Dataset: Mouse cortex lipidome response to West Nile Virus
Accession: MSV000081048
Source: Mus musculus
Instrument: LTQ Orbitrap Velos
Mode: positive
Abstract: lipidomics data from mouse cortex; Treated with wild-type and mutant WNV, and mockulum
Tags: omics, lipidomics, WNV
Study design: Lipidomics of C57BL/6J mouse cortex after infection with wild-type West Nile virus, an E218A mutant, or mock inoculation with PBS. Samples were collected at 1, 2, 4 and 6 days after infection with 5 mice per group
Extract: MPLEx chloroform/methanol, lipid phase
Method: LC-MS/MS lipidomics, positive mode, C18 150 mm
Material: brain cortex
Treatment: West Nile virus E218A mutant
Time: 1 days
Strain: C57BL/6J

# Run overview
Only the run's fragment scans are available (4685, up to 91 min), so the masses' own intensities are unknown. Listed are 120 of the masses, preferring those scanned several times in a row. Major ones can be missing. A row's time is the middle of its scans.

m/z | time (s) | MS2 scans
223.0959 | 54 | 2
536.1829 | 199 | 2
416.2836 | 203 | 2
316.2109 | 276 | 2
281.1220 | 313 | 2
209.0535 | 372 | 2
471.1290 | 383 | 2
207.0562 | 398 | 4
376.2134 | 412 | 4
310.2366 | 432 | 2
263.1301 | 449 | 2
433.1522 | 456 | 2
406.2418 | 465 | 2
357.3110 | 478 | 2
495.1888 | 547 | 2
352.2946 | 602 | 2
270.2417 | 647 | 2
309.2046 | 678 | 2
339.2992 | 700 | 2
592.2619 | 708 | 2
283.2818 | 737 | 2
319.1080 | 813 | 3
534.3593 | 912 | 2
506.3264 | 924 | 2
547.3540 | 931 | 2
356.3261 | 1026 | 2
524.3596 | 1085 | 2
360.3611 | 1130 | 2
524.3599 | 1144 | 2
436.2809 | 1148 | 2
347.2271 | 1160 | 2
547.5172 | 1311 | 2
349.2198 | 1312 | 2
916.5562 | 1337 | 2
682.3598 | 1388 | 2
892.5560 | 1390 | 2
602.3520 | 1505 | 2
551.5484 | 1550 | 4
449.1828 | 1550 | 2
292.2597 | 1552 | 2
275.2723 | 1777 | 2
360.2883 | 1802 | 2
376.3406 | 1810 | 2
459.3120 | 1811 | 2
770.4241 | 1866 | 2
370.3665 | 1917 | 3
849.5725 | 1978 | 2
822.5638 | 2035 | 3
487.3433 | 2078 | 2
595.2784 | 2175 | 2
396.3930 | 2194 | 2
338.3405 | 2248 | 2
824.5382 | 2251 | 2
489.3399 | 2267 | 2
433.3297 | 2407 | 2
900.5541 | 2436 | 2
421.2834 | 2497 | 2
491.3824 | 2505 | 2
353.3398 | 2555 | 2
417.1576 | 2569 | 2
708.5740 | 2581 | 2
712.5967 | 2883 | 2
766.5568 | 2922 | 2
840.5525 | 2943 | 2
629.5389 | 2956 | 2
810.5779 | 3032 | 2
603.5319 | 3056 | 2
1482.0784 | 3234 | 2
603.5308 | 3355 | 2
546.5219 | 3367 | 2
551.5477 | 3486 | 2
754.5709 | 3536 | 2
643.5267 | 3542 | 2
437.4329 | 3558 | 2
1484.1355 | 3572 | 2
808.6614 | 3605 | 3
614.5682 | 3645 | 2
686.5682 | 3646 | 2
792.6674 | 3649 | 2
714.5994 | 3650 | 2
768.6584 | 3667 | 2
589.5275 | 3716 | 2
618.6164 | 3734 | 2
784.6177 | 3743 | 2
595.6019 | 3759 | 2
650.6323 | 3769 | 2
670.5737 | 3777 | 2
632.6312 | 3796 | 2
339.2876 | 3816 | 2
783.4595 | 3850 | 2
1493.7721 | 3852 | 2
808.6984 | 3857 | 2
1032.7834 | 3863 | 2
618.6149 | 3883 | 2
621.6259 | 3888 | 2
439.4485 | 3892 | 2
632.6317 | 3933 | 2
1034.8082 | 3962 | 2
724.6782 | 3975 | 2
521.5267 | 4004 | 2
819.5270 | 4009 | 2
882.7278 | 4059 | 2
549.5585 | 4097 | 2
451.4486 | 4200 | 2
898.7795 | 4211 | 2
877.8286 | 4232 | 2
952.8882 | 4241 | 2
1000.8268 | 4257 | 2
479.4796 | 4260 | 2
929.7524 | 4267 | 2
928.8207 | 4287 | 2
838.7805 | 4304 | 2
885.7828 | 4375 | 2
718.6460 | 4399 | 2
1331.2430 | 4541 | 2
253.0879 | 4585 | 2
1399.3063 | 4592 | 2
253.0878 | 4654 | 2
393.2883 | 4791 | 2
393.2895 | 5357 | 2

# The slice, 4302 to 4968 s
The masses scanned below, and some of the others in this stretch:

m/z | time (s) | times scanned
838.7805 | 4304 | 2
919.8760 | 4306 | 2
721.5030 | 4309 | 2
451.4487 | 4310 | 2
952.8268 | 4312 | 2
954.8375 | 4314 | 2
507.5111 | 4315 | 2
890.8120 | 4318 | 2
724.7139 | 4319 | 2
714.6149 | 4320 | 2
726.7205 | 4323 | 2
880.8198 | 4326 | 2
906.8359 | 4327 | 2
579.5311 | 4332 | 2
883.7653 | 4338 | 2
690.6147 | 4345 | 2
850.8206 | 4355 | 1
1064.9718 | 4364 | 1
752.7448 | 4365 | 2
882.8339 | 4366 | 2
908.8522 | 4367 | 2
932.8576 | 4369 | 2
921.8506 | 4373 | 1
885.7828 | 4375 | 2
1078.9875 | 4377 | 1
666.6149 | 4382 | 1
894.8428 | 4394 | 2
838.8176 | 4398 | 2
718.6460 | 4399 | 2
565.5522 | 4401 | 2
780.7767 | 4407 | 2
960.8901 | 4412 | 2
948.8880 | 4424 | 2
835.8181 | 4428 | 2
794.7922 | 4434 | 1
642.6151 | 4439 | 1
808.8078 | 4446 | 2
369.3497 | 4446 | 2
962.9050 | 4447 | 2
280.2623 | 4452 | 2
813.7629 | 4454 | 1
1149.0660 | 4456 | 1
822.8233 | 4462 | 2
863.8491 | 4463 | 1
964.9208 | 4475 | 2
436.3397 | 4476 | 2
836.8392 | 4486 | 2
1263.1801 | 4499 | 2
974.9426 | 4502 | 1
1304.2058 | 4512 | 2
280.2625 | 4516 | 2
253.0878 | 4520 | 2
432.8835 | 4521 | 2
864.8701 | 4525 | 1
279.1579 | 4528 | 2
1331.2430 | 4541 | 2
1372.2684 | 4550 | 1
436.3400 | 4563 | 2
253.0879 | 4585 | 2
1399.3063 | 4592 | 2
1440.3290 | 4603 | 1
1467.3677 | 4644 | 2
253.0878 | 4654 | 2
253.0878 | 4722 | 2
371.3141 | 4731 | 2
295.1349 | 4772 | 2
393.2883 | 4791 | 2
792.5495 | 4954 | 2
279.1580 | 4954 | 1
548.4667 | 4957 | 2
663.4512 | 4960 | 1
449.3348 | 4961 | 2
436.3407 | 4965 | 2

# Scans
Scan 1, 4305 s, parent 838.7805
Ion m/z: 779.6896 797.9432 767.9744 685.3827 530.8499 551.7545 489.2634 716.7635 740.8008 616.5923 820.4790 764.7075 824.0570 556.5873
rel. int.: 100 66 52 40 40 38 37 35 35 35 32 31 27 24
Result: Tentative composition C52H104NO6+.

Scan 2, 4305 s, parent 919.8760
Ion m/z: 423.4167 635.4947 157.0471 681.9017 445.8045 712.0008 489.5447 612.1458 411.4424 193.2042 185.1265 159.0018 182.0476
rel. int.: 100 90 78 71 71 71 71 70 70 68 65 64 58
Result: Tentative composition C58H115N2O5+. A better scan would help confirm this.

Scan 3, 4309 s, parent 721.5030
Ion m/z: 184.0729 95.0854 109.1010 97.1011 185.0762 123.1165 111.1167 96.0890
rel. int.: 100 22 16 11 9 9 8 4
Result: Small ions: 123.1165 C9H15+, 111.1167 C8H15+, 109.1010 C8H13+, 97.1011 C7H13+, 95.0854 C7H11+.

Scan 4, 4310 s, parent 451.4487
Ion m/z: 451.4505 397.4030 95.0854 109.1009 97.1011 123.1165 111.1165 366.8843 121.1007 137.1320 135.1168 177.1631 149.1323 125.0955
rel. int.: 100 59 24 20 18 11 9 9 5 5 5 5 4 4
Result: Tentative composition C30H59O2+. A better scan would help confirm this.

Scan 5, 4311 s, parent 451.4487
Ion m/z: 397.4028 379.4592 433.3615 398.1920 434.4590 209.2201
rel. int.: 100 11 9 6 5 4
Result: Tentative composition C30H59O2+.
Structure candidates for C30H58O2 [M+H]+, most likely first:
Cetyl myristoleate, CCCCC=CCCCCCCCC(=O)OCCCCCCCCCCCCCCCC 0.07
Lauryl oleate, CCCCCCCCC=CCCCCCCCC(=O)OCCCCCCCCCCCC 0.05
[(Z)-pentadec-5-enyl] pentadecanoate, CCCCCCCCCC=CCCCCOC(=O)CCCCCCCCCCCCCC 0.03
none of these 0.85

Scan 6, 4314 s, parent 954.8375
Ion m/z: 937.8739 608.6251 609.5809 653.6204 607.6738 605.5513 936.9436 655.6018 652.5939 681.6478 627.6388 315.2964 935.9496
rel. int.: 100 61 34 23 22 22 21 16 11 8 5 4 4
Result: Tentative composition C61H110NO6+. What was isolated is the M+2 isotope of that ion.

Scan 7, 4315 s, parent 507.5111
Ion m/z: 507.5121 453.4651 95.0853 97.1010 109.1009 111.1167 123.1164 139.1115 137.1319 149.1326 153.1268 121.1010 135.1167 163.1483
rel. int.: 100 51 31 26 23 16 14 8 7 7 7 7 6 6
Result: Tentative composition C34H67O2+.

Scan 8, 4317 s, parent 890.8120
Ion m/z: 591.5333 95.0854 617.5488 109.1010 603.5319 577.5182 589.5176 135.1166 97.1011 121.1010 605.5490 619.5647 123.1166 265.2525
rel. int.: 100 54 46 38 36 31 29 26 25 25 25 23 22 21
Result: [M+NH4]+ of TG 53:2, C56H104O6 (rule-based lipid annotation).

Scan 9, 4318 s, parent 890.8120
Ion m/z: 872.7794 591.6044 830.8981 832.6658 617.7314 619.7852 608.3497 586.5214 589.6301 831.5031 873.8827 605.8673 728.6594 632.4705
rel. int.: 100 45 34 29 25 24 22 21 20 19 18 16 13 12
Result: Tentative composition C56H108NO6+.

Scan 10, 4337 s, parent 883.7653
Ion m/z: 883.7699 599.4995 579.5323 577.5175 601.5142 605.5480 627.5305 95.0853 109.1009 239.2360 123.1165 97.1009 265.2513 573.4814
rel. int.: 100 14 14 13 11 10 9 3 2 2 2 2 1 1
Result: C55H104NaO6+; most likely C55H104O6 as [M+Na]+. No structure assigned.

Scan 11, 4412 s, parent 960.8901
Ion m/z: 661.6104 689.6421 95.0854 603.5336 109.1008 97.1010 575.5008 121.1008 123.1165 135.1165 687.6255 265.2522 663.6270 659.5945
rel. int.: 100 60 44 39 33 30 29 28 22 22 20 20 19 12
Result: Lipid: TG 58:2 (C61H114O6, [M+NH4]+).

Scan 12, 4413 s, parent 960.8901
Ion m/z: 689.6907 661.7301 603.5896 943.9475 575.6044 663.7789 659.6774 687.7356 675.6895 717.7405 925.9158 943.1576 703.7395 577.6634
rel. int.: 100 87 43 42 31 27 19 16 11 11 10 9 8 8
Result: Tentative composition C61H118NO6+.

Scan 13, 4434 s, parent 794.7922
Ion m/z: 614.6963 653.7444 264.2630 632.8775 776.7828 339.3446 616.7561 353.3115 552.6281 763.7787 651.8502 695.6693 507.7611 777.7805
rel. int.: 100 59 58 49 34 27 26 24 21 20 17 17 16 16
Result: Precursor loses H2O to 776.7828. Tentative composition C51H104NO4+.

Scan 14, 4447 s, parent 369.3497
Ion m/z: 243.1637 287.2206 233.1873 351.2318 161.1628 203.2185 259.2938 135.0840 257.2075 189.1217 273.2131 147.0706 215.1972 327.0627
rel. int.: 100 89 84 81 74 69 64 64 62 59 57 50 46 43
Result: Composition C27H45+; not identified further. A better scan would help confirm this. Much of the strong signal is not assigned to this ion.

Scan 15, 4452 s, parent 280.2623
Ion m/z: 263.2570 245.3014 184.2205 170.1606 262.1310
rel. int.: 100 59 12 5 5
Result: Composition C18H34NO+; not identified further. A better scan would help confirm this. Much of the strong signal is not assigned to this ion.

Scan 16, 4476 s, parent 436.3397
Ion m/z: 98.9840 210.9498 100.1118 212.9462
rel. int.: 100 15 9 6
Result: Tentative composition C26H46NO4+. A better scan would help confirm this. Much of the strong signal is not assigned to this ion.

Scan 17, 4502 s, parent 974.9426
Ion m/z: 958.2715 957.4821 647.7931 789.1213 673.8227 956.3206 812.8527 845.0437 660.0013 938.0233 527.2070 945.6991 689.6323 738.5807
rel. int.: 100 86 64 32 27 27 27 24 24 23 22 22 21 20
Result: Tentative composition C63H124NO5+.

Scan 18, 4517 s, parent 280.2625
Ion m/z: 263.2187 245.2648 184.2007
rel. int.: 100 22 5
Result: Composition C18H34NO+; not identified further. A better scan would help confirm this. Much of the strong signal is not assigned to this ion.

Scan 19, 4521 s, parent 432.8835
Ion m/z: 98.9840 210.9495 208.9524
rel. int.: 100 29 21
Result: Reads as inorganic or metal-containing ion.

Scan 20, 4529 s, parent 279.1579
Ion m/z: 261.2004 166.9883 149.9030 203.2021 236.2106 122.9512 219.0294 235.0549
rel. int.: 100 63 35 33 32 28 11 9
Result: Composition C16H23O4+; not identified further. A better scan would help confirm this. Much of the strong signal is not assigned to this ion.

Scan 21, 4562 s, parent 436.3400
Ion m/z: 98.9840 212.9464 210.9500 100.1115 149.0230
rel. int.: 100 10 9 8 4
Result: Tentative composition C26H46NO4+. A better scan would help confirm this. Much of the strong signal is not assigned to this ion.

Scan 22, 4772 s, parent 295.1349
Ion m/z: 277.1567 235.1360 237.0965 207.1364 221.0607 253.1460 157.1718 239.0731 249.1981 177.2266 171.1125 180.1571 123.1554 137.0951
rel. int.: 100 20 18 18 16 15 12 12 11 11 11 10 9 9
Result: Precursor loses C4H8 to 239.0731.

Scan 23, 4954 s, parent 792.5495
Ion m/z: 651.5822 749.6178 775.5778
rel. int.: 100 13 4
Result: Composition C45H79NO8P+; not identified further. A better scan would help confirm this.

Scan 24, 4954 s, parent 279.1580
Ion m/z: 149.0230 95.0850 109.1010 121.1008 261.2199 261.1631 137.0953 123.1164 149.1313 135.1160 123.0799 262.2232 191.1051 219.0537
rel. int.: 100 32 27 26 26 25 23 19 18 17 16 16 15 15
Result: C16H23O4+; most likely C16H22O4 as [M+H]+. No structure assigned. Likely class: Benzene and substituted derivatives.

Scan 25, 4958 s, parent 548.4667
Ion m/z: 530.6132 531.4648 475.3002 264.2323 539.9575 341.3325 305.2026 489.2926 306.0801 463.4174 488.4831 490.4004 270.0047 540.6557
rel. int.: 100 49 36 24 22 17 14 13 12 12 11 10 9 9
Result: Tentative composition C34H62NO4+. A better scan would help confirm this.

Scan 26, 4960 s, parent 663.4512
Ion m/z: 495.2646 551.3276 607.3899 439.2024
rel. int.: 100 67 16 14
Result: Precursor loses C4H8 to 607.3899. [M+H]+ of C42H63O4P, probably Tris(2,4-di-tert-butylphenyl)phosphate, CC(C)(C)c1ccc(OP(=O)(Oc2ccc(C(C)(C)C)cc2C(C)(C)C)Oc2ccc(C(C)(C)C)cc2C(C)(C)C)c(C(C)(C)C)c1.
Structure candidates for C42H63O4P [M+H]+, most likely first:
Tris(2,4-di-tert-butylphenyl)phosphate, CC(C)(C)c1ccc(OP(=O)(Oc2ccc(C(C)(C)C)cc2C(C)(C)C)Oc2ccc(C(C)(C)C)cc2C(C)(C)C)c(C(C)(C)C)c1 0.80
tris(3,5-ditert-butylphenyl) phosphate, CC(C)(C)c1cc(OP(=O)(Oc2cc(C(C)(C)C)cc(C(C)(C)C)c2)Oc2cc(C(C)(C)C)cc(C(C)(C)C)c2)cc(C(C)(C)C)c1 0.04
none of these 0.16

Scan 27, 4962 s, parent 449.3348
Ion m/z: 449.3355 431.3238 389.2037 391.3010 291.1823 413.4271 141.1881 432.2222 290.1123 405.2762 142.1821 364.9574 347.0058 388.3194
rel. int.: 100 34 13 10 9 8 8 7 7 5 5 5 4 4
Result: Tentative composition C26H45N2O4+. A better scan would help confirm this.

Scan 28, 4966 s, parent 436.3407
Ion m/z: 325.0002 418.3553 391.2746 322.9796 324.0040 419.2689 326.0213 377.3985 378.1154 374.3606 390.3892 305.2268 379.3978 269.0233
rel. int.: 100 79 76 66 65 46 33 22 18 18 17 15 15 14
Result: Tentative composition C26H46NO4+. A better scan would help confirm this. Much of the strong signal is not assigned to this ion.

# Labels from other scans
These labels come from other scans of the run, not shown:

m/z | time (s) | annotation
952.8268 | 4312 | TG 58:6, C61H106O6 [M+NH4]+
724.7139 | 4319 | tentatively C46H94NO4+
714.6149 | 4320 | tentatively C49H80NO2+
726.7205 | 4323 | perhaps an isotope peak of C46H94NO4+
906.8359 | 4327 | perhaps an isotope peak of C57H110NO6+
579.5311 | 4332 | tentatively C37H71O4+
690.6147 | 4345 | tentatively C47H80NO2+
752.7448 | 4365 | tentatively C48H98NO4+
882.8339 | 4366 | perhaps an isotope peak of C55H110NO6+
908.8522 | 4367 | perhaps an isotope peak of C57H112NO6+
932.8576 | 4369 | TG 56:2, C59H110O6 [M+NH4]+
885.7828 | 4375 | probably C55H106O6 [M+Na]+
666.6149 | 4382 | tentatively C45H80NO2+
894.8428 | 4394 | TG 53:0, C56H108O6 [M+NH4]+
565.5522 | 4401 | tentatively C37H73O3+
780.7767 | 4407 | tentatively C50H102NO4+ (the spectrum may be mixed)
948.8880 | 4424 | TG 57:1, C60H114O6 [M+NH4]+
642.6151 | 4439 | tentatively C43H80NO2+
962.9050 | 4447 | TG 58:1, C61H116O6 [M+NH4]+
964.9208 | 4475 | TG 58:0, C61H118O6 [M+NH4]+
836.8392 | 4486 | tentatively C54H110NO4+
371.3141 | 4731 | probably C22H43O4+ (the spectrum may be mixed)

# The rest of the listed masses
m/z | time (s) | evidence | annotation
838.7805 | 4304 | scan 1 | tentatively C52H104NO6+
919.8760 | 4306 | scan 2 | tentatively C58H115N2O5+
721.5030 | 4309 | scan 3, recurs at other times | not assigned (perhaps background, or a peak's tail)
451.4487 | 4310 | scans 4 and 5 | tentatively C30H59O2+
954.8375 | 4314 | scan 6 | perhaps an isotope peak of C61H110NO6+
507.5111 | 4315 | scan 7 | tentatively C34H67O2+
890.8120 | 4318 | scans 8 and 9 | TG 53:2, C56H104O6 [M+NH4]+
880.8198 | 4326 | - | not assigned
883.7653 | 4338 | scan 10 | probably C55H104O6 [M+Na]+
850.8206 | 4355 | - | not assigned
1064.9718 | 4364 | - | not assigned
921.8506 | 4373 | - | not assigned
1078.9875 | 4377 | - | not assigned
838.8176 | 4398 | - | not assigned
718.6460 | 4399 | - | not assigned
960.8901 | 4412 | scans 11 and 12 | TG 58:2, C61H114O6 [M+NH4]+
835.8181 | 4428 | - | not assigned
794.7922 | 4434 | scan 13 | tentatively C51H104NO4+
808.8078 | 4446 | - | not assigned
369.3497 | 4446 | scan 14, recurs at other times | probably C27H45+ (the spectrum may be mixed) (perhaps background, or a peak's tail)
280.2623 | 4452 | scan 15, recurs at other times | probably C18H34NO+ (the spectrum may be mixed) (perhaps background, or a peak's tail)
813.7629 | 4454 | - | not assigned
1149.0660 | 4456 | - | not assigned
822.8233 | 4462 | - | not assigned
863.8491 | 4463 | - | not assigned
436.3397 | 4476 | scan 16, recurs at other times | tentatively C26H46NO4+ (the spectrum may be mixed) (perhaps background, or a peak's tail)
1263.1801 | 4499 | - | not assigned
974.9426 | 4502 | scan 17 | tentatively C63H124NO5+
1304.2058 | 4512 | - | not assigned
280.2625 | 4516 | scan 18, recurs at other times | probably C18H34NO+ (the spectrum may be mixed) (perhaps background, or a peak's tail)
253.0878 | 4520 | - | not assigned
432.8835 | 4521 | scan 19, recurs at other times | probably an inorganic or metal-containing ion (perhaps background, or a peak's tail)
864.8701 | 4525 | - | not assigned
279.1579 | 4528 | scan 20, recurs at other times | probably C16H23O4+ (the spectrum may be mixed) (perhaps background, or a peak's tail)
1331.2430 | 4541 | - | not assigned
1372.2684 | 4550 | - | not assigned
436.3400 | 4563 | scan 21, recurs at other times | tentatively C26H46NO4+ (the spectrum may be mixed) (perhaps background, or a peak's tail)
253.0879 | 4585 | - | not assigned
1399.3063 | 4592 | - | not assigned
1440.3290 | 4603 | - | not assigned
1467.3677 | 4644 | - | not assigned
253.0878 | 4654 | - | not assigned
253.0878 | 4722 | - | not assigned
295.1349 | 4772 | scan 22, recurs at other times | not assigned (perhaps background, or a peak's tail)
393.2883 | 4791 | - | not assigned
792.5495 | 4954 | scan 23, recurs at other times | probably C45H79NO8P+ (perhaps background, or a peak's tail)
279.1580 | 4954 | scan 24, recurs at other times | probably C16H22O4 [M+H]+ (perhaps background, or a peak's tail)
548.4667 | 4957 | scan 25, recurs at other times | tentatively C34H62NO4+ (perhaps background, or a peak's tail)
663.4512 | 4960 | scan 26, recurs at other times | likely Tris(2,4-di-tert-butylphenyl)phosphate, C42H63O4P [M+H]+, usually a lab contaminant (perhaps background, or a peak's tail)
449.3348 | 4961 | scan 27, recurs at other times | tentatively C26H45N2O4+ (perhaps background, or a peak's tail)
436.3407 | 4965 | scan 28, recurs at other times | tentatively C26H46NO4+ (the spectrum may be mixed) (perhaps background, or a peak's tail)